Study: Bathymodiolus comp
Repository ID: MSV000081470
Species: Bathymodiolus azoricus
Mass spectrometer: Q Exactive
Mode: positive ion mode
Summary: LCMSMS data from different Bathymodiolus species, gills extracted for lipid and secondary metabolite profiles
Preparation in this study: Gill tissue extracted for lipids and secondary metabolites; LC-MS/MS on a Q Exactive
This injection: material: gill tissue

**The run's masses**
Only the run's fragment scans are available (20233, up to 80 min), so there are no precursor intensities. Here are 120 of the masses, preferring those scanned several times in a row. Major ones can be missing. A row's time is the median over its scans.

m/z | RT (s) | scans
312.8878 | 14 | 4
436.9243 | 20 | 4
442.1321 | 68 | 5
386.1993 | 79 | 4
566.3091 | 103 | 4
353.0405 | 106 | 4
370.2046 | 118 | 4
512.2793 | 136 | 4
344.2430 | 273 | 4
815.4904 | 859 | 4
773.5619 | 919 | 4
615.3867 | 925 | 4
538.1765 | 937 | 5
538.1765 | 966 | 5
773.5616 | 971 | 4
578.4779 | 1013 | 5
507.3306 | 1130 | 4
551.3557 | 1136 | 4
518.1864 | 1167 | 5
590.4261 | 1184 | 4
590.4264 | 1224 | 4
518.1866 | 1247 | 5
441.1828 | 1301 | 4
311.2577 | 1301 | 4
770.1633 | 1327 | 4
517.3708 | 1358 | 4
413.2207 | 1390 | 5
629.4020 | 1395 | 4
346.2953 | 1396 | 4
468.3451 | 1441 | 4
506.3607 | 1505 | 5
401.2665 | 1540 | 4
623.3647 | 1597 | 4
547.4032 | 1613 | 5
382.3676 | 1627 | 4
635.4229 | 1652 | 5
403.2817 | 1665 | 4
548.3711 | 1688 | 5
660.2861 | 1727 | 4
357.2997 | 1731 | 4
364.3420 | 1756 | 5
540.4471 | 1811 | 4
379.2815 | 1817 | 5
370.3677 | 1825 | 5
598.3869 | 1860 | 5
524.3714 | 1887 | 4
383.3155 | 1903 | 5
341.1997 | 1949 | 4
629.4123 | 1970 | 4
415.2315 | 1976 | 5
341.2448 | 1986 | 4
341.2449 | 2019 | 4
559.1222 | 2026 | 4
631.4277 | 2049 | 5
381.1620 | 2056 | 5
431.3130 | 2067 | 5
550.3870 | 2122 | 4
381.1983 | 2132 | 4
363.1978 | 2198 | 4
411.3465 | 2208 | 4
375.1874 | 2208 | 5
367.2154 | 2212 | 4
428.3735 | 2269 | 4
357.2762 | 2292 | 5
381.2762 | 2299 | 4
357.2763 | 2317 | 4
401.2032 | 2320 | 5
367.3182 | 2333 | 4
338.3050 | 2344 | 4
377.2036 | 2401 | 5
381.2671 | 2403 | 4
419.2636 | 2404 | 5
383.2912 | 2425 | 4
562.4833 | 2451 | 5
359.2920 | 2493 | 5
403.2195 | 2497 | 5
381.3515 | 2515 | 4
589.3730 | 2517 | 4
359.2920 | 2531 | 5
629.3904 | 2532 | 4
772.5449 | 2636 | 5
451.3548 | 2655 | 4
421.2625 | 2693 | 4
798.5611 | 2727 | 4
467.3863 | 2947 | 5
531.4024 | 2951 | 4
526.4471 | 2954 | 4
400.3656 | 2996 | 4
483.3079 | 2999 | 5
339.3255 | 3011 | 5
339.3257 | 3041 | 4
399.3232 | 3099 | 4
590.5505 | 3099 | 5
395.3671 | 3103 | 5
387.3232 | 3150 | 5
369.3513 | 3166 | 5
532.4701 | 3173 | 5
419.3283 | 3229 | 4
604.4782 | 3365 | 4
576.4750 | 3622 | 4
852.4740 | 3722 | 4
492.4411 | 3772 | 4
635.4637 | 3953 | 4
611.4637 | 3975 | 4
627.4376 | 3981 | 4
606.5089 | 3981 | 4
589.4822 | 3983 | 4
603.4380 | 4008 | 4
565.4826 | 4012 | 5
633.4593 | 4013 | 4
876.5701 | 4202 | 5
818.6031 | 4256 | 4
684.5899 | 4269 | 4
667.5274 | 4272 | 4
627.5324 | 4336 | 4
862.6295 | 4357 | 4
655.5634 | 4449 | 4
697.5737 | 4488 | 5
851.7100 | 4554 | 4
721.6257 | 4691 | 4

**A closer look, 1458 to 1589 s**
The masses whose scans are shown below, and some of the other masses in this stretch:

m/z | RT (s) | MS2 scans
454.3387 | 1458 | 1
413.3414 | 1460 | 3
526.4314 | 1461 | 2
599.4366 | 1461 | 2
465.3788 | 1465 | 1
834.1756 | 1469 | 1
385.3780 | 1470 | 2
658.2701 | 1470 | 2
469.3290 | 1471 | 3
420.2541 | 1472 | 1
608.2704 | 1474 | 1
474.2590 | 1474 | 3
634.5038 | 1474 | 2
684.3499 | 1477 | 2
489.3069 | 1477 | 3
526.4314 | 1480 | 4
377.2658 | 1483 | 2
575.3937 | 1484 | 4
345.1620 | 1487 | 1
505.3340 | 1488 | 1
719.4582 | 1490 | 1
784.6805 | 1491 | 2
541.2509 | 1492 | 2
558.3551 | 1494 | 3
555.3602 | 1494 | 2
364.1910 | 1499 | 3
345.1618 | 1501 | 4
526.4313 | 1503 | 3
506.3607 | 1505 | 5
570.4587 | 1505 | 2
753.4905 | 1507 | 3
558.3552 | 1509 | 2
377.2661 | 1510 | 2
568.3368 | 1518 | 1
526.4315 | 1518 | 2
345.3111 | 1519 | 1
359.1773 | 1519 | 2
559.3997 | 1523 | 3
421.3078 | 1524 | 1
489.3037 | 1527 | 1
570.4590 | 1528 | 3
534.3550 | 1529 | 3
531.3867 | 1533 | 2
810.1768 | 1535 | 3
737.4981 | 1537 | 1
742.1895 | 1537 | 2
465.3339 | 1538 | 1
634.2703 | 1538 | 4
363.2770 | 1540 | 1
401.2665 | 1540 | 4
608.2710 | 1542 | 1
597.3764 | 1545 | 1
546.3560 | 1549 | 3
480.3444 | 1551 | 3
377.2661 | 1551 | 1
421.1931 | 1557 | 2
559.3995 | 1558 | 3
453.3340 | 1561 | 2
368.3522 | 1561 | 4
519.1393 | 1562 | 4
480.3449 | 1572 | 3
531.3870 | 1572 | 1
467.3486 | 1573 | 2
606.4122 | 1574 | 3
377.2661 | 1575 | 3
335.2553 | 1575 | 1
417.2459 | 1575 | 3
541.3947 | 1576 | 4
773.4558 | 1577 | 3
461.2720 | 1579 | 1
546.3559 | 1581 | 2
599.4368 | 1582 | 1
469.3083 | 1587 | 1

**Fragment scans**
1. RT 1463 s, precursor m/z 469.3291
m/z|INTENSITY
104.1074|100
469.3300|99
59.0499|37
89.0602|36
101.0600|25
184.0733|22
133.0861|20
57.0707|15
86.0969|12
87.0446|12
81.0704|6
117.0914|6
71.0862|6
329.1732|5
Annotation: By mass alone: 133.0861 C6H13O3+, 117.0914 C6H13O2+, 104.1074 C5H14NO+, 101.0600 C5H9O2+, 89.0602 C4H9O2+, 87.0446 C4H7O2+, 86.0969 C5H12N+, 81.0704 C6H9+, 71.0862 C5H11+. Commonly read as 133.0861 (polyethylene glycol unit), 104.1074 (choline), 89.0602 (polyethylene glycol unit), though other structures fit.

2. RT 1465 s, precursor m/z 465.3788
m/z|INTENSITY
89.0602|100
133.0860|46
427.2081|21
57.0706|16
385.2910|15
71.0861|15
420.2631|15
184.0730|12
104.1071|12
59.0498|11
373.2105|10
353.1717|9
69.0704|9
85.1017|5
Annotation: C25H53O7+; most likely C25H52O7 as [M+H]+. No structure assigned.
Possible structures for C25H52O7 [M+H]+ (probability): CCCCCCCCCCCCCOCCOCCOCCOCCOCCOCCO, p=0.34; CCCCCCCCCCCCOCC(C)OCCOCCOCCOCCOCCO (in silico), p=0.03; CCCCCCCCCCCCOCCCOCCOCCOCCOCCOCCO (in silico), p=0.03; other, p=0.60
Assigned peaks: 85.1017 C6H13+; 71.0861 C5H11+; 69.0704 C5H9+; 59.0498 C3H7O+; 57.0706 C4H9+

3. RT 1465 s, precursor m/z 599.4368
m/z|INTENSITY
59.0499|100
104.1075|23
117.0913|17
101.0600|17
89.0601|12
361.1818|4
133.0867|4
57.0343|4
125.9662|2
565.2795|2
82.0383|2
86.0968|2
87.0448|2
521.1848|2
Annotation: Tentatively CC(O)COC(C)COC(C)COC(C)COC(C)COCC(C)OCC(C)OCC(C)OCC(C)OCC(C)O or a related isomer (C30H62O11, [M+H]+). Likely class: Organooxygen compounds.
Assigned peaks: 117.0913 C6H13O2+; 101.0600 C5H9O2+; 89.0601 C4H9O2+; 59.0499 C3H7O+

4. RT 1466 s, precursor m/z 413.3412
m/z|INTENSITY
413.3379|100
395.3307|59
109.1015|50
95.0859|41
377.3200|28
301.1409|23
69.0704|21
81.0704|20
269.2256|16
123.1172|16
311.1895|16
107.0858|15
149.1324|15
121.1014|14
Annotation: Candidate ion formulas, none certain: C28H45O2+ 0.96. Assuming C28H45O2+: assigned ions: 395.3307 C28H43O+, 377.3200 C28H41+, 149.1324 C11H17+, 123.1172 C9H15+, 121.1014 C9H13+, 109.1015 C8H13+, 107.0858 C8H11+, 95.0859 C7H11+, 81.0704 C6H9+, 69.0704 C5H9+.

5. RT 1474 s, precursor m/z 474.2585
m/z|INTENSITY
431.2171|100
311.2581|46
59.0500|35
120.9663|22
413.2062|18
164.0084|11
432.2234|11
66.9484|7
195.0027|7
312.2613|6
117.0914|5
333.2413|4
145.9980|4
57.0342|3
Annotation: A weak lead: LPE 16:1, C21H42NO7P, [M+Na]+.
Assigned peaks: 431.2171 C19H37NaO7P+ (C2H5N lost); 413.2062 C19H35NaO6P+ (C2H7NO lost); 311.2581 C19H35O3+; 195.0027 C3H9NaO6P+; 164.0084 C2H8NNaO4P+; 117.0914 C6H13O2+; 59.0500 C3H7O+

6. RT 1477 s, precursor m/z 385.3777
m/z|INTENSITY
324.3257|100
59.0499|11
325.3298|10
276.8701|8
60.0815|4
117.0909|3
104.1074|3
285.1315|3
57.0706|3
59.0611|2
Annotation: Ion formula probably C23H49N2O2+.

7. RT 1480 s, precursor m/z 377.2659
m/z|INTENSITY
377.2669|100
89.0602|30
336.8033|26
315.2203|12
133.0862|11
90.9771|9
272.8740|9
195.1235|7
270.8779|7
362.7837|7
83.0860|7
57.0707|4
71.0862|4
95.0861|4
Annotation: By mass alone: 133.0862 C6H13O3+, 95.0861 C7H11+, 89.0602 C4H9O2+, 83.0860 C6H11+, 71.0862 C5H11+. Commonly read as 133.0862 (polyethylene glycol unit), 89.0602 (polyethylene glycol unit), though other structures fit.

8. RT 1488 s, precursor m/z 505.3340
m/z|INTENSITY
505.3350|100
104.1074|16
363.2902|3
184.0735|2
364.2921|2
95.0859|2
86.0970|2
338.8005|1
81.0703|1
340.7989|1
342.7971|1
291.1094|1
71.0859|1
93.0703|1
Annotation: By mass alone: 104.1074 C5H14NO+, 95.0859 C7H11+, 86.0970 C5H12N+, 81.0703 C6H9+, 71.0859 C5H11+. Commonly read as 104.1074 (choline), though other structures fit.

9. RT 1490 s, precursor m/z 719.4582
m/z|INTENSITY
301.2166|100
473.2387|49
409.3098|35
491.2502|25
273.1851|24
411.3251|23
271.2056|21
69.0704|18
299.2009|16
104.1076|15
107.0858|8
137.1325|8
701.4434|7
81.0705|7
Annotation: By mass alone: 137.1325 C10H17+, 107.0858 C8H11+, 104.1076 C5H14NO+, 81.0705 C6H9+, 69.0704 C5H9+.

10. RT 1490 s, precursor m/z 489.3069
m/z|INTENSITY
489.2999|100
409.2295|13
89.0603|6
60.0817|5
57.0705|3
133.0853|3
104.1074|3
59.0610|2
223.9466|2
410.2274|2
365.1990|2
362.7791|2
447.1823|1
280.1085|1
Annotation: By mass alone: 104.1074 C5H14NO+, 89.0603 C4H9O2+, 59.0610 C2H7N2+, 57.0705 C4H9+. Commonly read as 104.1074 (choline), 89.0603 (polyethylene glycol unit), though other structures fit.

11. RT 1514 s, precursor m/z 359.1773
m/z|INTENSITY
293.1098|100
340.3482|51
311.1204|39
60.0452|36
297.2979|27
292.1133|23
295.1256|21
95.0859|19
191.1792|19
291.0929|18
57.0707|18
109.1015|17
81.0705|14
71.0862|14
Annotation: By mass alone: 109.1015 C8H13+, 95.0859 C7H11+, 81.0705 C6H9+, 71.0862 C5H11+.

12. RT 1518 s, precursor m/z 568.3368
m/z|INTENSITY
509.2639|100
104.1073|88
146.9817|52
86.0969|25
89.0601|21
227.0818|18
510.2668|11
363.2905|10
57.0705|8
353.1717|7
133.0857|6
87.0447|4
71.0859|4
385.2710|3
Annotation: C28H52NNaO7P+; most likely C28H52NO7P as [M+Na]+. No structure assigned. Likely class: Glycerophospholipids.
Assigned peaks: 509.2639 C25H43NaO7P+ (C3H9N lost); 363.2905 C23H39O3+; 353.1717 C13H31NaO7P+; 227.0818 C9H17NaO3P+; 146.9817 C2H5NaO4P+; 104.1073 C5H14NO+; 86.0969 C5H12N+; 57.0705 C4H9+

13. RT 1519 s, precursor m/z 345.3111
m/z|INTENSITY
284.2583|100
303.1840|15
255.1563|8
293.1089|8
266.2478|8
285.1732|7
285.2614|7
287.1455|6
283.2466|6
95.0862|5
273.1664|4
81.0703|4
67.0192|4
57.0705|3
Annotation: Candidate ion formulas, none certain: C19H41N2O3+ 0.38.

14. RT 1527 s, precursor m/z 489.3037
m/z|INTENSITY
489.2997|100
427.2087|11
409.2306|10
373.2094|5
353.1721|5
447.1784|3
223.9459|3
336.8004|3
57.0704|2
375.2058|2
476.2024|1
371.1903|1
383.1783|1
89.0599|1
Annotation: By mass alone: 89.0599 C4H9O2+, 57.0704 C4H9+.

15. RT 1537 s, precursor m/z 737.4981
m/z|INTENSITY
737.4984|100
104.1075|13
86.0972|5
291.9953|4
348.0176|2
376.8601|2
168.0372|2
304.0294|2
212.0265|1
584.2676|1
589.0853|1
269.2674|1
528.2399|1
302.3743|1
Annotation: By mass alone: 104.1075 C5H14NO+, 86.0972 C5H12N+. Commonly read as 104.1075 (choline), 86.0972 (leucine or isoleucine immonium), though other structures fit.

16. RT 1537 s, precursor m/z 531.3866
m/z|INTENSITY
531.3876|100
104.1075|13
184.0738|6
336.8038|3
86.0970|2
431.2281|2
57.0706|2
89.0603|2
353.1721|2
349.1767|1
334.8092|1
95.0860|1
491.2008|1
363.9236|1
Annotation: By mass alone: 104.1075 C5H14NO+, 95.0860 C7H11+, 89.0603 C4H9O2+, 86.0970 C5H12N+, 57.0706 C4H9+. Commonly read as 104.1075 (choline), though other structures fit.

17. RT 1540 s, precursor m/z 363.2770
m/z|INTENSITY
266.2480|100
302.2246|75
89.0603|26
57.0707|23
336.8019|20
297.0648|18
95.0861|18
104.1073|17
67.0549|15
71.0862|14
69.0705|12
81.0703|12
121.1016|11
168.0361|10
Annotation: By mass alone: 121.1016 C9H13+, 104.1073 C5H14NO+, 95.0861 C7H11+, 89.0603 C4H9O2+, 81.0703 C6H9+, 71.0862 C5H11+, 69.0705 C5H9+, 67.0549 C5H7+. Commonly read as 104.1073 (choline), 89.0603 (polyethylene glycol unit), though other structures fit.

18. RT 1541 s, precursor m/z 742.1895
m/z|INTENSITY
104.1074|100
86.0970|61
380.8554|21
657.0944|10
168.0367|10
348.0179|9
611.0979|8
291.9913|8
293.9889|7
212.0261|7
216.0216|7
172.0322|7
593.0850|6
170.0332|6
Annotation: By mass alone: 104.1074 C5H14NO+, 86.0970 C5H12N+. Commonly read as 104.1074 (choline), 86.0970 (leucine or isoleucine immonium), though other structures fit.

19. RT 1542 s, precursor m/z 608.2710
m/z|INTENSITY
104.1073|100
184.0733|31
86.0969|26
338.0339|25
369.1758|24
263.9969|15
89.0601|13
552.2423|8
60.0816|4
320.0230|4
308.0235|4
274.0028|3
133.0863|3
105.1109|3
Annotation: By mass alone: 104.1073 C5H14NO+, 89.0601 C4H9O2+, 86.0969 C5H12N+. Commonly read as 104.1073 (choline), though other structures fit.

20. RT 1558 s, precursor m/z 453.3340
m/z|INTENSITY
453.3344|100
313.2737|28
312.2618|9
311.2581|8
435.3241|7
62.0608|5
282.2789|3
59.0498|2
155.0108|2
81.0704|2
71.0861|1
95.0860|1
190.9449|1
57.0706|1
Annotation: Ion formula probably C23H50O6P+. May be an in-source fragment.
Assigned peaks: 453.3344 precursor; 435.3241 C23H48O5P+ (H2O lost); 313.2737 C19H37O3+; 155.0108 C3H8O5P+; 95.0860 C7H11+; 81.0704 C6H9+; 71.0861 C5H11+; 59.0498 C3H7O+; 57.0706 C4H9+

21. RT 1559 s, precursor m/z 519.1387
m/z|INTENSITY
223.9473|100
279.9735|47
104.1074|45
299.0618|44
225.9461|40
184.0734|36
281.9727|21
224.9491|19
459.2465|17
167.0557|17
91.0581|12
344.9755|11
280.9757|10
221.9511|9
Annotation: Reads as siloxane background ion. This scan alone may not settle the call.

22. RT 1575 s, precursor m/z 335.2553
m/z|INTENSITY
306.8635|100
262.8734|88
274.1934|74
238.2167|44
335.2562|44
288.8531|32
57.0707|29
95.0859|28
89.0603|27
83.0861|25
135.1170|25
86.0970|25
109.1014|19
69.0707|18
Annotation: By mass alone: 135.1170 C10H15+, 109.1014 C8H13+, 95.0859 C7H11+, 89.0603 C4H9O2+, 86.0970 C5H12N+, 83.0861 C6H11+. Commonly read as 89.0603 (polyethylene glycol unit), though other structures fit.

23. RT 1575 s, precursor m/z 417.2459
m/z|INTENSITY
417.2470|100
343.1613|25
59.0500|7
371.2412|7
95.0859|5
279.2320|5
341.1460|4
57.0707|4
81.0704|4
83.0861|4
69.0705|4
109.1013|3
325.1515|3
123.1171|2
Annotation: Precursor loses CH2O2 to 371.2412. By mass alone: 123.1171 C9H15+, 109.1013 C8H13+, 95.0859 C7H11+, 83.0861 C6H11+, 81.0704 C6H9+, 69.0705 C5H9+.

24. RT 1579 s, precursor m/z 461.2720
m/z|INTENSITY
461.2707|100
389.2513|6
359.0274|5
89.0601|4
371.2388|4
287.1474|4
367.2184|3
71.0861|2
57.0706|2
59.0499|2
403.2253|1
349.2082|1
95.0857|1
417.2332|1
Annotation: By mass alone: 95.0857 C7H11+, 89.0601 C4H9O2+, 71.0861 C5H11+, 59.0499 C3H7O+, 57.0706 C4H9+. Commonly read as 89.0601 (polyethylene glycol unit), though other structures fit.

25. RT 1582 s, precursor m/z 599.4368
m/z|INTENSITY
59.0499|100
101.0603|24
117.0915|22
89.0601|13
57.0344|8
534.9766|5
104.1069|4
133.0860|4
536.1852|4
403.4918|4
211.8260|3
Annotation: Tentatively CC(O)COC(C)COC(C)COC(C)COC(C)COCC(C)OCC(C)OCC(C)OCC(C)OCC(C)O or a related isomer (C30H62O11, [M+H]+). Likely class: Organooxygen compounds.
Assigned peaks: 133.0860 C6H13O3+; 117.0915 C6H13O2+; 101.0603 C5H9O2+; 89.0601 C4H9O2+; 59.0499 C3H7O+; 57.0344 C3H5O+

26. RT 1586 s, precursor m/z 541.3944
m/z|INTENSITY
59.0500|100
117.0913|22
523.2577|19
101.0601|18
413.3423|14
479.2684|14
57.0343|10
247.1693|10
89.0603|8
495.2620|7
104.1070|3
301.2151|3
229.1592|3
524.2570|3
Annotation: [M+H]+ of C27H56O10; probably PPG (9), CC(O)COC(C)COC(C)COC(C)COC(C)COC(C)COC(C)COC(C)COC(C)CO or a near isomer. Likely class: Organooxygen compounds.
Possible structures for C27H56O10 [M+H]+ (probability): PPG (9), CC(O)COC(C)COC(C)COC(C)COC(C)COC(C)COC(C)COC(C)COC(C)CO, p=0.44; other, p=0.56
Assigned peaks: 247.1693 C16H23O2+; 117.0913 C6H13O2+; 101.0601 C5H9O2+; 89.0603 C4H9O2+; 59.0500 C3H7O+; 57.0343 C3H5O+

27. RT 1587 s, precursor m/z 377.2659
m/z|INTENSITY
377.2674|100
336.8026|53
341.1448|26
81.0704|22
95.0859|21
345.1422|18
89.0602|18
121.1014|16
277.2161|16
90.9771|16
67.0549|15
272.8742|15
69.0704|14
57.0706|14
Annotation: By mass alone: 121.1014 C9H13+, 95.0859 C7H11+, 89.0602 C4H9O2+, 81.0704 C6H9+, 69.0704 C5H9+, 67.0549 C5H7+, 57.0706 C4H9+. Commonly read as 89.0602 (polyethylene glycol unit), though other structures fit.

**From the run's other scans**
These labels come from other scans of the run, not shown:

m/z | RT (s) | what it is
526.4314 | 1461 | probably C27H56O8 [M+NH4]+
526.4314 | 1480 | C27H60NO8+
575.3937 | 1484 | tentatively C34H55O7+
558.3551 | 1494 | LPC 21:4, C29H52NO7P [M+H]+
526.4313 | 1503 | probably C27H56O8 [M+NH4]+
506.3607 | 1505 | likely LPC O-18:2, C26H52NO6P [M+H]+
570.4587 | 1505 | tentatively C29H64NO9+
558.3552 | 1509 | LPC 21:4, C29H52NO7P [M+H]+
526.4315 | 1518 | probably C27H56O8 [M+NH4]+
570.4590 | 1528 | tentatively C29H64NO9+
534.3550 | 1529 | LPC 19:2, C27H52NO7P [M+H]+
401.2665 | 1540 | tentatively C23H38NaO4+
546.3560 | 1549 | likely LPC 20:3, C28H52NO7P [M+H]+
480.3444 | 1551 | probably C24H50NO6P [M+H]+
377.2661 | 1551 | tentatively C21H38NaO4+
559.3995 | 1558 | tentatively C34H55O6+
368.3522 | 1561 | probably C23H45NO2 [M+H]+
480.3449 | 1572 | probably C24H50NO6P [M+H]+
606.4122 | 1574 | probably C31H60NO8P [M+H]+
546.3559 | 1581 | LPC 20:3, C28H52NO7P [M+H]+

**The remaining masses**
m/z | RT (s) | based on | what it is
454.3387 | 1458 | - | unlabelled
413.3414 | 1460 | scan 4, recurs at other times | unlabelled (perhaps background, or a peak's tail)
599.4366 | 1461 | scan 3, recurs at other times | tentatively CC(O)COC(C)COC(C)COC(C)COC(C)COCC(C)OCC(C)OCC(C)OCC(C)OCC(C)O or an isomer, C30H62O11 [M+H]+, usually a lab contaminant (perhaps background, or a peak's tail)
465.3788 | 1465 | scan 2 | probably C25H52O7 [M+H]+
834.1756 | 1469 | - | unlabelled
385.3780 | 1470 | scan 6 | tentatively C23H49N2O2+
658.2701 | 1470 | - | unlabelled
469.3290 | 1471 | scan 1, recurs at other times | unlabelled (perhaps background, or a peak's tail)
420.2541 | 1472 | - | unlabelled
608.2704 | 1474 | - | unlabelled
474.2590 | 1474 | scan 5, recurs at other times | tentatively LPE 16:1, C21H42NO7P [M+Na]+ (perhaps background, or a peak's tail)
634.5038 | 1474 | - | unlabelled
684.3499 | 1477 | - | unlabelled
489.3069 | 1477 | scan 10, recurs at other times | unlabelled (perhaps background, or a peak's tail)
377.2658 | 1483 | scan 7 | unlabelled
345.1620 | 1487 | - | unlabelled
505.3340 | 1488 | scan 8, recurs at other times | unlabelled (perhaps background, or a peak's tail)
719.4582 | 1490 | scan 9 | unlabelled
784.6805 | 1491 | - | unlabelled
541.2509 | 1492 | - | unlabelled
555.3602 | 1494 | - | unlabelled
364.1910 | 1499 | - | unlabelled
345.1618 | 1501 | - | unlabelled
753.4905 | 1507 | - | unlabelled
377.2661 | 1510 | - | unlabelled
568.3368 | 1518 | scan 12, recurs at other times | probably C28H52NO7P [M+Na]+ (perhaps background, or a peak's tail)
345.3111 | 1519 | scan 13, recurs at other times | unlabelled (perhaps background, or a peak's tail)
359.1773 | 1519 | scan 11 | unlabelled
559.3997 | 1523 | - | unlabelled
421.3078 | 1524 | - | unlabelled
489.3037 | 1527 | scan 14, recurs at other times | unlabelled (perhaps background, or a peak's tail)
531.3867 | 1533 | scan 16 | unlabelled
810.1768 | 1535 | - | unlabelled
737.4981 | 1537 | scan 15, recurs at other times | unlabelled (perhaps background, or a peak's tail)
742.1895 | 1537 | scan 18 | unlabelled
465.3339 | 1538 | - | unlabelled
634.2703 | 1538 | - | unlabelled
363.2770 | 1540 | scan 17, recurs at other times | unlabelled (perhaps background, or a peak's tail)
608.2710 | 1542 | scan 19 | unlabelled
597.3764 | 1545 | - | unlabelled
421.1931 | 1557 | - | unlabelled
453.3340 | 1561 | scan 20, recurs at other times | tentatively C23H50O6P+ (perhaps background, or a peak's tail)
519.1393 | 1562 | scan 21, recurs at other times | probably a siloxane background ion (perhaps background, or a peak's tail)
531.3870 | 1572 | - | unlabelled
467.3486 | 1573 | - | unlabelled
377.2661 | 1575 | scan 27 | unlabelled
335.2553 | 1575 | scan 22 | unlabelled
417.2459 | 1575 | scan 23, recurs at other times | unlabelled (perhaps background, or a peak's tail)
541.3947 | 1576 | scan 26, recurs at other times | likely PPG (9) or an isomer, C27H56O10 [M+H]+, usually a lab contaminant (perhaps background, or a peak's tail)
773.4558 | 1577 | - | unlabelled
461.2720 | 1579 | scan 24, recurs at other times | unlabelled (perhaps background, or a peak's tail)
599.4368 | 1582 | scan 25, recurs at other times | tentatively CC(O)COC(C)COC(C)COC(C)COC(C)COCC(C)OCC(C)OCC(C)OCC(C)OCC(C)O or an isomer, C30H62O11 [M+H]+, usually a lab contaminant (perhaps background, or a peak's tail)
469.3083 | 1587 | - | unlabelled